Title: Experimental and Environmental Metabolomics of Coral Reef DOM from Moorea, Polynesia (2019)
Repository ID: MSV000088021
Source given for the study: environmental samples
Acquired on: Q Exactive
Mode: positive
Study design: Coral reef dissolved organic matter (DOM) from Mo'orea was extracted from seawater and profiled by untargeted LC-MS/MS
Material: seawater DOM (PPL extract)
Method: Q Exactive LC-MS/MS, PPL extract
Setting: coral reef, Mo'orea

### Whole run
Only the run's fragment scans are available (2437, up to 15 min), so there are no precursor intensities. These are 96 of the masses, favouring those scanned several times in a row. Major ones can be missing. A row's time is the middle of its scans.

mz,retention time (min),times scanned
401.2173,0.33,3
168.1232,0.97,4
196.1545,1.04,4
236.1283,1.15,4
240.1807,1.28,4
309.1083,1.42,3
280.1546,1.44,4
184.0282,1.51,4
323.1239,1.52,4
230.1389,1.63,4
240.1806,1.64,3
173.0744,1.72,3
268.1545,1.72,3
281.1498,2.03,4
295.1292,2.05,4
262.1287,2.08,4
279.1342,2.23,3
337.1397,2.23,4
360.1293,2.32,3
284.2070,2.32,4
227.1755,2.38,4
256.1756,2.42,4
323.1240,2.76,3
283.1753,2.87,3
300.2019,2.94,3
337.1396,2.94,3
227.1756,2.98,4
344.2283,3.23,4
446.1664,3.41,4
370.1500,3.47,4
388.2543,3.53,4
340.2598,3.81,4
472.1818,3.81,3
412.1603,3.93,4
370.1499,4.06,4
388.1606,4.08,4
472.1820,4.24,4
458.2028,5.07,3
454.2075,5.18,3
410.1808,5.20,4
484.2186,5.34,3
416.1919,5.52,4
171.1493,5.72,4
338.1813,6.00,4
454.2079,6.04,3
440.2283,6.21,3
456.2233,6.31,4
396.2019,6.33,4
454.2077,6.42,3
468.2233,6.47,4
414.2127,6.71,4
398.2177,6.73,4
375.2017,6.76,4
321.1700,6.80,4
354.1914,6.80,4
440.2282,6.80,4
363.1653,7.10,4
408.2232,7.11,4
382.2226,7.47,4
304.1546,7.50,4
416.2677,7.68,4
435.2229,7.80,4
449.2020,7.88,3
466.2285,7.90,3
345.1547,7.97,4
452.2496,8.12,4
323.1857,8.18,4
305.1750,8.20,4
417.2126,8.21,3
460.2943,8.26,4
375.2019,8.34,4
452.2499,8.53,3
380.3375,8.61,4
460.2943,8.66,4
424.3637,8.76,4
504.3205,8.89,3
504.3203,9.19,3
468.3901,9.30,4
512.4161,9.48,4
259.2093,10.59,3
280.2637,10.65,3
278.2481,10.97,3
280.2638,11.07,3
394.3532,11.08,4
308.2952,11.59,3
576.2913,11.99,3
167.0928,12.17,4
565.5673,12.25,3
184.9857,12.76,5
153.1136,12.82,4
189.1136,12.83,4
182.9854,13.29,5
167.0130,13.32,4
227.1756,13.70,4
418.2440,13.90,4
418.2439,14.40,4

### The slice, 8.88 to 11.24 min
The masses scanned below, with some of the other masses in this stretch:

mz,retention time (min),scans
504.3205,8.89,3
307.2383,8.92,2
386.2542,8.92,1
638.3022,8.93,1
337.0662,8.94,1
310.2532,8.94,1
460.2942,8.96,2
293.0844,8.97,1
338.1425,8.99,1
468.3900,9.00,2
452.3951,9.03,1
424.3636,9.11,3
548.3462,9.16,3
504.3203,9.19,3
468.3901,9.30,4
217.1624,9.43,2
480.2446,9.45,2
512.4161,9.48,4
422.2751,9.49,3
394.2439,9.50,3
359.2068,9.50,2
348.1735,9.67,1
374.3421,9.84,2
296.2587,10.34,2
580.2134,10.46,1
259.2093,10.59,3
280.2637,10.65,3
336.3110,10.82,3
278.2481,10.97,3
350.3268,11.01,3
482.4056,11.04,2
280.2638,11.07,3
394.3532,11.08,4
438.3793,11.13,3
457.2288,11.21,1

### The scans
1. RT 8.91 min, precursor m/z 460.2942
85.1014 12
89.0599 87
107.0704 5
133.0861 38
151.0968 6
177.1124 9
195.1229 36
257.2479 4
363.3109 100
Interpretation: Likely CCCCCCCCCCCCOCCOCCOCCOCCOS(=O)(=O)O or a close isomer (C20H42O8S, [M+NH4]+). Likely class: Organic sulfuric acids and derivatives.
Peak assignments:
363.3109 C20H43O5+ loss of H3NO3S
257.2479 C16H33O2+
195.1229 C8H19O5+
177.1124 C8H17O4+
151.0968 C6H15O4+
133.0861 C6H13O3+
107.0704 C4H11O3+
89.0599 C4H9O2+
85.1014 C6H13+

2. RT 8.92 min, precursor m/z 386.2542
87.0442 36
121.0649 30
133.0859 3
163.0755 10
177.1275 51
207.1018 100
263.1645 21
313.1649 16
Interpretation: Likely Cc1cc(CCC(=O)OCCOCCOCCO)cc(C(C)(C)C)c1O (C20H32O6, [M+NH4]+).
Peak assignments:
313.1649 C16H25O6+ from *c1cc(CCC(=O)OCCOCCOCCO)cc(C)c1O
207.1018 C12H15O3+
177.1275 C12H17O+ from *Cc1cc(C)c(O)c(C(C)(C)C)c1
163.0755 C10H11O2+
121.0649 C8H9O+
87.0442 C4H7O2+
Structure candidates for C20H32O6 [M+NH4]+, most likely first:
Cc1cc(CCC(=O)OCCOCCOCCO)cc(C(C)(C)C)c1O (80%)
other (20%)

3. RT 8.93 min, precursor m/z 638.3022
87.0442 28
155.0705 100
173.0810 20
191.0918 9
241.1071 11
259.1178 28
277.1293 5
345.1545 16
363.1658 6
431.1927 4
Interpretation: Likely CC(O)CC(=O)OC(C)CC(=O)OC(C)CC(=O)OC(C)CC(=O)OC(C)CC(=O)OC(C)CC(=O)OC(C)CC(=O)O (C28H44O15, [M+NH4]+). Likely class: Carboxylic acids and derivatives.
Peak assignments:
431.1927 C20H31O10+
363.1658 C16H27O9+
345.1545 C16H25O8+
277.1293 C12H21O7+
259.1178 C12H19O6+
241.1071 C12H17O5+
191.0918 C8H15O5+
173.0810 C8H13O4+
155.0705 C8H11O3+
87.0442 C4H7O2+
Structure candidates for C28H44O15 [M+NH4]+, most likely first:
CC(O)CC(=O)OC(C)CC(=O)OC(C)CC(=O)OC(C)CC(=O)OC(C)CC(=O)OC(C)CC(=O)OC(C)CC(=O)O (75%)
other (25%)

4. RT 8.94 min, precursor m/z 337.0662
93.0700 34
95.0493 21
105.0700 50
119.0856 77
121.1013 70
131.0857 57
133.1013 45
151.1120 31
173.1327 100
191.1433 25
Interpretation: By mass alone: 133.1013 C10H13+, 131.0857 C10H11+, 121.1013 C9H13+, 119.0856 C9H11+, 105.0700 C8H9+, 95.0493 C6H7O+, 93.0700 C7H9+. Candidate ion formulas, none certain: C14H18BrN4O+, score 0.11. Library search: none.

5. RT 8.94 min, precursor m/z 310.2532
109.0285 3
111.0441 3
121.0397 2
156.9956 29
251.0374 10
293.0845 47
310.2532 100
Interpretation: By mass alone: 109.0285 C6H5O2+. No confident formula. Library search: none.

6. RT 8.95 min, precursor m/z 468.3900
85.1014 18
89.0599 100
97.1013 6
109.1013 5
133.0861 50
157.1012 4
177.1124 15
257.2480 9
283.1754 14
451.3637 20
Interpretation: Ion C24H54NO7+, likely [M+NH4]+ of C24H50O7; structure open. Likely class: Organooxygen compounds.
Peak assignments:
451.3637 C24H51O7+ loss of NH3
283.1754 C12H27O7+
257.2480 C16H33O2+
157.1012 C12H13+
109.1013 C8H13+
97.1013 C7H13+
85.1014 C6H13+
Structure candidates for C24H50O7 [M+NH4]+, most likely first:
Hexaethylene glycol monododecyl ether, CCCCCCCCCCCCOCCOCCOCCOCCOCCOCCO (38%)
CCCCCCCCCCC(C)OCCOCCOCCOCCOCCOCCO (in silico) (5%)
other (57%)

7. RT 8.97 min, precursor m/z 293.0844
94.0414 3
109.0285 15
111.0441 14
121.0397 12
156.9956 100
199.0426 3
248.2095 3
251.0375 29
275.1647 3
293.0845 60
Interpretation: [M+H]+ of C15H16O4S; best candidate, uncertain: 4-((4-Isopropoxyphenyl)sulfonyl)phenol, CC(C)Oc1ccc(S(=O)(=O)c2ccc(O)cc2)cc1. Likely class: Benzene and substituted derivatives.
Peak assignments:
293.0845 C15H17O4S+ precursor
251.0375 C12H11O4S+ loss of C3H6
156.9956 C6H5O3S+
111.0441 C6H7O2+
109.0285 C6H5O2+
Structure candidates for C15H16O4S [M+H]+, most likely first:
4-((4-Isopropoxyphenyl)sulfonyl)phenol, CC(C)Oc1ccc(S(=O)(=O)c2ccc(O)cc2)cc1 (53%)
other (47%)

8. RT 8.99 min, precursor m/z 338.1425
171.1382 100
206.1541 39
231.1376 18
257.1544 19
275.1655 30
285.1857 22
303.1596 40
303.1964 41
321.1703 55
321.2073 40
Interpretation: By mass alone: 171.1382 C10H19O2+. No confident formula. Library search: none.

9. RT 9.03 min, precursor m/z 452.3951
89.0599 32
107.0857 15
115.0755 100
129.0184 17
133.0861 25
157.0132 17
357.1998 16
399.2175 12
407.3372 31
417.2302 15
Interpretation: Ion formula probably C24H54NO6+. The call may need more than this one scan.
Peak assignments:
407.3372 C22H47O6+ loss of C2H7N
115.0755 C6H11O2+
107.0857 C8H11+

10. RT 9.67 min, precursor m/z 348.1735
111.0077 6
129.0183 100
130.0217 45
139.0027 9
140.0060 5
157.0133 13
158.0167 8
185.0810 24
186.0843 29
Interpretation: Ion formula probably C16H27O8+. What was isolated is the M+1 isotope of that ion.

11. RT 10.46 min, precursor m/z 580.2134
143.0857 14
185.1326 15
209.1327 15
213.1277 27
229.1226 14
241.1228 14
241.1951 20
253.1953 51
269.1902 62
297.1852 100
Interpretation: By mass alone: 143.0857 C11H11+. Candidate ion formulas, none certain: C38H30NO5+, score 0.17. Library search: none.

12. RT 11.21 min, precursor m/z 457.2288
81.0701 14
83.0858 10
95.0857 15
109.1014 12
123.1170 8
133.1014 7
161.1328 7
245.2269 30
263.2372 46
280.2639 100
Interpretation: By mass alone: 161.1328 C12H17+, 133.1014 C10H13+, 123.1170 C9H15+, 109.1014 C8H13+, 95.0857 C7H11+, 83.0858 C6H11+, 81.0701 C6H9+. No confident formula. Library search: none.

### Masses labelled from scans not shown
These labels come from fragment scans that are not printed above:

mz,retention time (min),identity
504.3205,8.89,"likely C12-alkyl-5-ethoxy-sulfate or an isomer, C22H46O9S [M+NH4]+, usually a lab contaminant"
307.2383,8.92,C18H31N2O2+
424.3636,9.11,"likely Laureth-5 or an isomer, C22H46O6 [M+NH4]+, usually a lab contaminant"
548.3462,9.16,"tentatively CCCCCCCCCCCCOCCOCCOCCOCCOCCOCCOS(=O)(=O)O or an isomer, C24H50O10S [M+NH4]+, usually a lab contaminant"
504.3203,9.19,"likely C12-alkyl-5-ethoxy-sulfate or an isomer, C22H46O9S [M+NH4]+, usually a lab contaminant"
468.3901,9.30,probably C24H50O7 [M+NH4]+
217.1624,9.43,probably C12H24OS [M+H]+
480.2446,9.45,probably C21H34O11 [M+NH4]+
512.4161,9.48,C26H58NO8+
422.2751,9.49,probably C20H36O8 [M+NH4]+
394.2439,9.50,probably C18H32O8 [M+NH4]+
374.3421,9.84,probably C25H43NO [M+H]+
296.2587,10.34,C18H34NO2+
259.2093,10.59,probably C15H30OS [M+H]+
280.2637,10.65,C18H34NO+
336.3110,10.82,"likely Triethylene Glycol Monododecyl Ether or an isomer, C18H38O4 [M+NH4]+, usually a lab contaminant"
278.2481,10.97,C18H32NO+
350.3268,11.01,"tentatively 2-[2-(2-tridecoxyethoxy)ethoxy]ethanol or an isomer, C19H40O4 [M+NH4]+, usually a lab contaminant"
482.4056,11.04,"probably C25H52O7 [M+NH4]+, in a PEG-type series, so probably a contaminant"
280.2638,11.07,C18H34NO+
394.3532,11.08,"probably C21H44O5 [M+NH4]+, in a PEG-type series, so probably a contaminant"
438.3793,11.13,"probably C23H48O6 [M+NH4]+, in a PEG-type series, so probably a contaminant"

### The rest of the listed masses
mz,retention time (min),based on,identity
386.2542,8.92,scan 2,"likely Cc1cc(CCC(=O)OCCOCCOCCO)cc(C(C)(C)C)c1O, C20H32O6 [M+NH4]+, usually a lab contaminant"
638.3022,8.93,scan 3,"likely CC(O)CC(=O)OC(C)CC(=O)OC(C)CC(=O)OC(C)CC(=O)OC(C)CC(=O)OC(C)CC(=O)OC(C)CC(=O)O, C28H44O15 [M+NH4]+, usually a lab contaminant"
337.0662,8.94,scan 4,unknown
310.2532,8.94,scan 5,unknown
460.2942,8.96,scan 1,"likely CCCCCCCCCCCCOCCOCCOCCOCCOS(=O)(=O)O or an isomer, C20H42O8S [M+NH4]+, usually a lab contaminant"
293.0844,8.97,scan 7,"tentatively 4-((4-Isopropoxyphenyl)sulfonyl)phenol, C15H16O4S [M+H]+, usually a lab contaminant"
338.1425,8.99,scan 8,unknown
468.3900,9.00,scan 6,probably C24H50O7 [M+NH4]+
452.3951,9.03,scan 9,tentatively C24H54NO6+
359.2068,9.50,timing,probably [M+H-H2O]+ of the molecule that gives 394.2439 (C18H32O8)
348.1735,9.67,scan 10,perhaps an isotope peak of C16H27O8+
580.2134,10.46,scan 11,unknown
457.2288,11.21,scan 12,unknown

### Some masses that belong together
- At 9.50 min, 2 masses probably come from one molecule, C18H32O8: 394.2439 [M+NH4]+ and 359.2068 [M+H-H2O]+.